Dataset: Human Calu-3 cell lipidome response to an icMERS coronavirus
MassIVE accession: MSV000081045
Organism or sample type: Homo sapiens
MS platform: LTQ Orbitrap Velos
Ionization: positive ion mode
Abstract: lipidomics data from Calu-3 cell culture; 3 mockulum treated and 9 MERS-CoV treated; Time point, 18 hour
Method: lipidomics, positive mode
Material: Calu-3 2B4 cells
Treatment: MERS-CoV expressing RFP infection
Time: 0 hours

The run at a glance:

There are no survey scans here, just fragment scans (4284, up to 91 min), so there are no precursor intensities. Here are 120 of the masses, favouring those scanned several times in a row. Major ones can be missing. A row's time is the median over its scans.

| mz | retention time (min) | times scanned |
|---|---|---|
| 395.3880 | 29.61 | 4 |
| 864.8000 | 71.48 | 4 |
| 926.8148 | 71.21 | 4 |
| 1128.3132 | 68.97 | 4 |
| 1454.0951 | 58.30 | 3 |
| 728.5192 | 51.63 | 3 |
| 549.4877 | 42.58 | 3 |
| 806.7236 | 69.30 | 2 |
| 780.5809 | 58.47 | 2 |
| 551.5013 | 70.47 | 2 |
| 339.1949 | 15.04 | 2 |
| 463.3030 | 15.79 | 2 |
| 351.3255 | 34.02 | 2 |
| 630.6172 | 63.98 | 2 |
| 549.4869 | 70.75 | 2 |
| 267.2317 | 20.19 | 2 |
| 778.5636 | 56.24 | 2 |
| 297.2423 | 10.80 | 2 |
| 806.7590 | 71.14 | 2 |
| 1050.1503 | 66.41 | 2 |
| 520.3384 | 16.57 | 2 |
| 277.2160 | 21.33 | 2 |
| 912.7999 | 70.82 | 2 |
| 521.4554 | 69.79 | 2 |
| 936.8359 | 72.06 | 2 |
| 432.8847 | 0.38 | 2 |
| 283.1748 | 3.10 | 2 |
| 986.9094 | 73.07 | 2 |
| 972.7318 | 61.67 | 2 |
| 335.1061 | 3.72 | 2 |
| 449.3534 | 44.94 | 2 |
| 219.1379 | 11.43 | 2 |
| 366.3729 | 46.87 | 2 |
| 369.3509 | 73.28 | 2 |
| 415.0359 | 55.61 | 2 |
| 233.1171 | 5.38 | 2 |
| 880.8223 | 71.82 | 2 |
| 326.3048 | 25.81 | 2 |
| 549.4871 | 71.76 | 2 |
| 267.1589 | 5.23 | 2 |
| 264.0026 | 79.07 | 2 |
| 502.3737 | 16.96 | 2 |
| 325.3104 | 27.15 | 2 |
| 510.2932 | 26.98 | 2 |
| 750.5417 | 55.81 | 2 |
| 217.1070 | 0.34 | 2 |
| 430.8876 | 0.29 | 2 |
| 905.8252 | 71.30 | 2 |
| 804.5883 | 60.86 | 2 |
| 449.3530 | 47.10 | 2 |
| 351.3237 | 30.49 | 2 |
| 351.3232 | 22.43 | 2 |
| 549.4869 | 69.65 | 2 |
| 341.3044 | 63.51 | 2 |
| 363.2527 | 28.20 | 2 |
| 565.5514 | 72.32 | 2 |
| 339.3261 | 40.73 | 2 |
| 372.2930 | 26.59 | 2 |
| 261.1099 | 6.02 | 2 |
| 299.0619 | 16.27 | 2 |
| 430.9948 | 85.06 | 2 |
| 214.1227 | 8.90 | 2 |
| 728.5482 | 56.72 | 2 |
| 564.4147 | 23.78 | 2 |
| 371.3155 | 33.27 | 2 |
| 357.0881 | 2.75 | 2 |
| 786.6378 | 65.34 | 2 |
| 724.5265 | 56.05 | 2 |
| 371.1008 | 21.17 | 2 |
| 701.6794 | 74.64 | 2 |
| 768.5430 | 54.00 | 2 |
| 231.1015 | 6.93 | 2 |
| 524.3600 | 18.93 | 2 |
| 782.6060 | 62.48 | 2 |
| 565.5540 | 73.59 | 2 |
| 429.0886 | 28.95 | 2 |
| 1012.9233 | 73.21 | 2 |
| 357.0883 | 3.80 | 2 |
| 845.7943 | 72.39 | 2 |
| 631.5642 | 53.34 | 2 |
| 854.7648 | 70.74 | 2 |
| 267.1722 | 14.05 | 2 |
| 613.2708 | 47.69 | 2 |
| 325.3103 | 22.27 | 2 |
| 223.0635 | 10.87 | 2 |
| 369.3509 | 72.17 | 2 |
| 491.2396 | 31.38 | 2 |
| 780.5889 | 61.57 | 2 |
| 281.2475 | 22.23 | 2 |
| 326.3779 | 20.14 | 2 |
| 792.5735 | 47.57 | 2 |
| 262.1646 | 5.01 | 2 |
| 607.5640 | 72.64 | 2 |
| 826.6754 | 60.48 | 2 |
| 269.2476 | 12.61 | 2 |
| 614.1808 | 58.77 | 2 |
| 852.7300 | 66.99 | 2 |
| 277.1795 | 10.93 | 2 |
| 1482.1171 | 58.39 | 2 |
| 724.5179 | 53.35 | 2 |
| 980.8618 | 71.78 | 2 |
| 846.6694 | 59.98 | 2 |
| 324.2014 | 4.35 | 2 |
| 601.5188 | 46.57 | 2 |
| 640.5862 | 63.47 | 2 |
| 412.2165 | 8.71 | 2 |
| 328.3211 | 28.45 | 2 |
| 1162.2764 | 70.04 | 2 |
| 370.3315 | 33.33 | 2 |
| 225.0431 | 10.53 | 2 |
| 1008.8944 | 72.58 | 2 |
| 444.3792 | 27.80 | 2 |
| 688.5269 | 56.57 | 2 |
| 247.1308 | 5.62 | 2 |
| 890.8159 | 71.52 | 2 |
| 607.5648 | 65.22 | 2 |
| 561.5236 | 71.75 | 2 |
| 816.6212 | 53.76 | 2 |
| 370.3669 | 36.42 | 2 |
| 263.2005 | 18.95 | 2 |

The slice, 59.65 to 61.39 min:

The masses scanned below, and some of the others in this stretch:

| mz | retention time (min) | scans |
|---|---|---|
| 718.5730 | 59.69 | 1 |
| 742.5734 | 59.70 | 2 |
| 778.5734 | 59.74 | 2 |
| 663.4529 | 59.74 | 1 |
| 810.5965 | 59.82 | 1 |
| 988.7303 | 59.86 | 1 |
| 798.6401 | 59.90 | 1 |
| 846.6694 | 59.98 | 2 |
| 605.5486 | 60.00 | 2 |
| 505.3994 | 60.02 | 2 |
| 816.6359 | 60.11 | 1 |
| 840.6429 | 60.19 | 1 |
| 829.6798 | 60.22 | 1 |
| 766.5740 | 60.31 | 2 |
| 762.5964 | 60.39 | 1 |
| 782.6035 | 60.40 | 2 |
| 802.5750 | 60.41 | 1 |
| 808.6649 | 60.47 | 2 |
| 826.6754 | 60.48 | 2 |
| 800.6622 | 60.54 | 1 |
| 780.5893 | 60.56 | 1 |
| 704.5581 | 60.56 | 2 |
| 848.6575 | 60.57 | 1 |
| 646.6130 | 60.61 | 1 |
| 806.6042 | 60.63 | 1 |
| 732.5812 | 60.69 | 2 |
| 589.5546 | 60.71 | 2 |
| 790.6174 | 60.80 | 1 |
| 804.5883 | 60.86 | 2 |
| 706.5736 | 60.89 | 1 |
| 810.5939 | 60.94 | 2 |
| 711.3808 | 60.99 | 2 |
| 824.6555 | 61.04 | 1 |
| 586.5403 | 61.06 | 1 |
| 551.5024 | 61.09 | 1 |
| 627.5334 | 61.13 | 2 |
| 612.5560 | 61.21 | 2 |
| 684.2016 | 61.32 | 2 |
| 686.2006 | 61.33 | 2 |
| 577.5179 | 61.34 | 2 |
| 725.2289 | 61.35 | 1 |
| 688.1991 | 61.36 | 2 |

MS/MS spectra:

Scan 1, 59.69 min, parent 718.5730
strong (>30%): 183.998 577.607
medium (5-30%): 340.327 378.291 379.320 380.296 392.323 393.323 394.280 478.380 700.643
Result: Ion formula C40H81NO7P+; adduct and structure open. A better scan would help confirm this. Much of the strong signal is not assigned to this ion.

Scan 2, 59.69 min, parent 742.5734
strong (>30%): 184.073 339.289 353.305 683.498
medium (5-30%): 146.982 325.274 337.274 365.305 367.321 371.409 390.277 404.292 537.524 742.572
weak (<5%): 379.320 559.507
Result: Ion formula probably C42H81NO7P+.
Peak assignments:
- m/z 184.073 C5H15NO4P+
- m/z 325.274 C20H37O3+
- m/z 337.274 C21H37O3+
- m/z 339.289 C21H39O3+
- m/z 353.305 C22H41O3+
- m/z 365.305 C23H41O3+
- m/z 367.321 C23H43O3+
- m/z 379.320 C24H43O3+
- m/z 390.277 C20H41NO4P+
- m/z 404.292 C21H43NO4P+
- m/z 537.524 C35H69O3+
- m/z 559.507 C37H67O3+
- m/z 683.498 C39H72O7P+
- m/z 742.572 C42H81NO7P+ (precursor)

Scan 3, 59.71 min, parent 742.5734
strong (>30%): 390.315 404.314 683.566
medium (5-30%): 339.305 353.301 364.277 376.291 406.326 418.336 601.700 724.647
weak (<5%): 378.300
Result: Ion formula probably C42H81NO7P+. A better scan would help confirm this.

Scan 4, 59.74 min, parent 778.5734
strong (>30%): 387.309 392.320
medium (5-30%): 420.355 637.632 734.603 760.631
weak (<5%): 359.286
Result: Ion formula probably C45H81NO7P+.

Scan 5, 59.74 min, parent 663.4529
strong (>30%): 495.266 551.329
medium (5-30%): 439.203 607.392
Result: Likely Tris(2,4-di-tert-butylphenyl)phosphate, CC(C)(C)c1ccc(OP(=O)(Oc2ccc(C(C)(C)C)cc2C(C)(C)C)Oc2ccc(C(C)(C)C)cc2C(C)(C)C)c(C(C)(C)C)c1 or a close isomer (C42H63O4P, [M+H]+). Estimated probability 0.75. Likely class: Organic phosphoric acids and derivatives.
Candidates for C42H63O4P [M+H]+, with the chance of each:
- Tris(2,4-di-tert-butylphenyl)phosphate, CC(C)(C)c1ccc(OP(=O)(Oc2ccc(C(C)(C)C)cc2C(C)(C)C)Oc2ccc(C(C)(C)C)cc2C(C)(C)C)c(C(C)(C)C)c1: 0.40
- tris(3,5-ditert-butylphenyl) phosphate, CC(C)(C)c1cc(OP(=O)(Oc2cc(C(C)(C)C)cc(C(C)(C)C)c2)Oc2cc(C(C)(C)C)cc(C(C)(C)C)c2)cc(C(C)(C)C)c1: 0.04
- other: 0.56
Peak assignments:
- m/z 439.203 C26H32O4P+
- m/z 495.266 C30H40O4P+
- m/z 551.329 C34H48O4P+
- m/z 607.392 C38H56O4P+

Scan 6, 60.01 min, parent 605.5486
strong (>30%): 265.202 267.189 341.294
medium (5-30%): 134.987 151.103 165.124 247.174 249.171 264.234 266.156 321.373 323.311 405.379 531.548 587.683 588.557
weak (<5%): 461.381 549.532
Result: Ion formula probably C39H73O4+. A better scan would help confirm this.

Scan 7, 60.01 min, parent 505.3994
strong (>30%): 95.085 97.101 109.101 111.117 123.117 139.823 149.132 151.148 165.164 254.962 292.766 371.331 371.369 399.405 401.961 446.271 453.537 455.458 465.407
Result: Ion formula probably C30H53N2O4+. Estimated probability 0.55.
Peak assignments:
- m/z 95.085 C7H11+
- m/z 97.101 C7H13+
- m/z 109.101 C8H13+
- m/z 111.117 C8H15+
- m/z 123.117 C9H15+
- m/z 149.132 C11H17+
- m/z 151.148 C11H19+
- m/z 165.164 C12H21+
- m/z 371.331 C26H43O+

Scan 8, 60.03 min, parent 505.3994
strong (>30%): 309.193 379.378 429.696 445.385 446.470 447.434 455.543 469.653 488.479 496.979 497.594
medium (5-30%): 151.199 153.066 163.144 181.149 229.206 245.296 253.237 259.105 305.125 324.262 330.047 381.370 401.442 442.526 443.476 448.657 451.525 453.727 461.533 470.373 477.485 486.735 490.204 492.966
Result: Ion formula probably C30H53N2O4+. A better scan would help confirm this.

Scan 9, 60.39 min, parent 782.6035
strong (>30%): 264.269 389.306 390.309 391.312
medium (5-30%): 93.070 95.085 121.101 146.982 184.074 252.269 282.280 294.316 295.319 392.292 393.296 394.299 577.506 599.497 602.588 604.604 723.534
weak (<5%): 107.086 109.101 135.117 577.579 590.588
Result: Tentatively the lipid PE 40:2 (C45H86NO8P, [M+H-H2O]+). A better scan would help confirm this. Estimated probability 0.66.
Peak assignments:
- m/z 93.070 C7H9+
- m/z 95.085 C7H11+
- m/z 107.086 C8H11+
- m/z 109.101 C8H13+
- m/z 121.101 C9H13+
- m/z 135.117 C10H15+
- m/z 184.074 C5H15NO4P+
- m/z 252.269 C17H34N+
- m/z 264.269 C18H34N+
- m/z 282.280 C18H36NO+
- m/z 294.316 C20H40N+
- m/z 389.306 C25H41O3+
- m/z 392.292 C20H43NO4P+
- m/z 590.588 C39H76NO2+
- m/z 602.588 C40H76NO2+
- m/z 604.604 C40H78NO2+
- m/z 723.534 C42H76O7P+

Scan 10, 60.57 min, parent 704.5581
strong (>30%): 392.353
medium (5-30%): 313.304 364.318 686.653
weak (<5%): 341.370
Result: Ion formula probably C39H79NO7P+. A better scan would help confirm this. Estimated probability 0.85.
Peak assignments:
- m/z 392.353 C25H46NO2+

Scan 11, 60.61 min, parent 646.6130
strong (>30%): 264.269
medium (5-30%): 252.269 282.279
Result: Level 3: Cer 18:1;O2/24:2 | C42H79NO3 | [M+H]+.
Peak assignments:
- m/z 252.269 C17H34N+
- m/z 264.269 C18H34N+
- m/z 282.279 C18H36NO+

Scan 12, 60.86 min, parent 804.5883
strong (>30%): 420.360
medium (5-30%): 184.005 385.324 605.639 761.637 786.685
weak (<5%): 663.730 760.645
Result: Ion formula C47H83NO7P+; adduct and structure open. Estimated probability 0.98. Likely class: Glycerophospholipids. A better scan would help confirm this.
Peak assignments:
- m/z 420.360 C23H51NO3P+

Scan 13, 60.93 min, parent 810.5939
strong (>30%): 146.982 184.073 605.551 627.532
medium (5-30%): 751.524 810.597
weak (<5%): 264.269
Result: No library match. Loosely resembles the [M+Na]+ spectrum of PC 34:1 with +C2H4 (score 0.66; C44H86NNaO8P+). No formula scored well.

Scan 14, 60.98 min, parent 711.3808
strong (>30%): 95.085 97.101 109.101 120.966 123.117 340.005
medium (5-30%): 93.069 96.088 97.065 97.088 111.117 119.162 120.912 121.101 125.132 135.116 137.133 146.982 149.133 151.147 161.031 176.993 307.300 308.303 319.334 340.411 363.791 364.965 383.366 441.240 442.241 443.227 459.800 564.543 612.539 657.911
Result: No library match. No formula scored well. Fragments with one fitting formula: 149.133 C11H17+, 137.133 C10H17+, 135.116 C10H15+, 125.132 C9H17+, 123.117 C9H15+, 121.101 C9H13+, 111.117 C8H15+, 109.101 C8H13+, 97.101 C7H13+, 97.065 C6H9O+, 95.085 C7H11+, 93.069 C7H9+.

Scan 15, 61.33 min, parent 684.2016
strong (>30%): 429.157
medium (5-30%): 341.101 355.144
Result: Reads as siloxane background ion. A better scan would help confirm this. Estimated probability 0.93.

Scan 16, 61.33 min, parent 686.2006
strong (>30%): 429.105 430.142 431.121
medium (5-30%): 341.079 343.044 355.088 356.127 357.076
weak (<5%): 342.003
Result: Reads as siloxane background ion. A better scan would help confirm this. Estimated probability 0.93.

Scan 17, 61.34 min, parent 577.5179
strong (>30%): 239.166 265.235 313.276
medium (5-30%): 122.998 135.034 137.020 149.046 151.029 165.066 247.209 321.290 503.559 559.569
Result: Ion formula probably C37H69O4+. A better scan would help confirm this.

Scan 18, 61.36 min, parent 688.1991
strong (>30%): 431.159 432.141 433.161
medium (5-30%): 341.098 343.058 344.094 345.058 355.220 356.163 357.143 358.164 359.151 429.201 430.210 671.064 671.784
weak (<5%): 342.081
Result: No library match. Ranked ion formulas (unconfirmed): C34H35NNaO13+, score 0.19.

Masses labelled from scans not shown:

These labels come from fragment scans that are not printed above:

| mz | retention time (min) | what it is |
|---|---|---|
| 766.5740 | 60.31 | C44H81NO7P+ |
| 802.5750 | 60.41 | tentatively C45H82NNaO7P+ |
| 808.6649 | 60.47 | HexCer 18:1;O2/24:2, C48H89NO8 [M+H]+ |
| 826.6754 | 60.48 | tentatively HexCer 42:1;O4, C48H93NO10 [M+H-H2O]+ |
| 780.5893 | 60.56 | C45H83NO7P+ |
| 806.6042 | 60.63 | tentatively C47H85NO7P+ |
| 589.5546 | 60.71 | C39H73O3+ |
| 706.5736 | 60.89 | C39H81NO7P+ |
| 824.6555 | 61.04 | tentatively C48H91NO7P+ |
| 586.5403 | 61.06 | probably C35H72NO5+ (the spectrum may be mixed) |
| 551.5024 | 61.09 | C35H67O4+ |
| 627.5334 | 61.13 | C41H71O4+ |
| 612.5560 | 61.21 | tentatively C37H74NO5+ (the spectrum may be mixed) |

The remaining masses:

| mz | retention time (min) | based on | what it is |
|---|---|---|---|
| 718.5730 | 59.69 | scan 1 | probably C40H81NO7P+ (the spectrum may be mixed) |
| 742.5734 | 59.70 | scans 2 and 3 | tentatively C42H81NO7P+ |
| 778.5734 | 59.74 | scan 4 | tentatively C45H81NO7P+ |
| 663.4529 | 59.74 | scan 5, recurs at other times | likely Tris(2,4-di-tert-butylphenyl)phosphate or an isomer, C42H63O4P [M+H]+, usually a lab contaminant (perhaps background, or a peak's tail) |
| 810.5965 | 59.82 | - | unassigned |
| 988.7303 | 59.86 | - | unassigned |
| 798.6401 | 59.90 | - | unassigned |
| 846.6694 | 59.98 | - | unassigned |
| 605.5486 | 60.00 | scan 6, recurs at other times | tentatively C39H73O4+ (perhaps background, or a peak's tail) |
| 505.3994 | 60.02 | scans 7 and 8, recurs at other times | tentatively C30H53N2O4+ (perhaps background, or a peak's tail) |
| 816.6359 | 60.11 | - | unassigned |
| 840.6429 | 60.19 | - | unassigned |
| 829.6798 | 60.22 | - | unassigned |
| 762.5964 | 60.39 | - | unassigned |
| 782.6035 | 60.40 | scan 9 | tentatively PE 40:2, C45H86NO8P [M+H-H2O]+ |
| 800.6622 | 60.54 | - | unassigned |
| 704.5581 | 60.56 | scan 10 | tentatively C39H79NO7P+ |
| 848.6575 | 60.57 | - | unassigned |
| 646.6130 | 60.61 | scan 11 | Cer 18:1;O2/24:2, C42H79NO3 [M+H]+ |
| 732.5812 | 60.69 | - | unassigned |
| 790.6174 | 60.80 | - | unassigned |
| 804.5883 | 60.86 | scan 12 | probably C47H83NO7P+ |
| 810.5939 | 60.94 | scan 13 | unassigned |
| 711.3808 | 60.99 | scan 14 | unassigned |
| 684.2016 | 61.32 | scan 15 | probably a siloxane background ion |
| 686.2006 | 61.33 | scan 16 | probably a siloxane background ion |
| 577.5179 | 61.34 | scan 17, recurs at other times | tentatively C37H69O4+ (perhaps background, or a peak's tail) |
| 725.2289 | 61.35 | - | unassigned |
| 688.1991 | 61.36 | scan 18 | unassigned |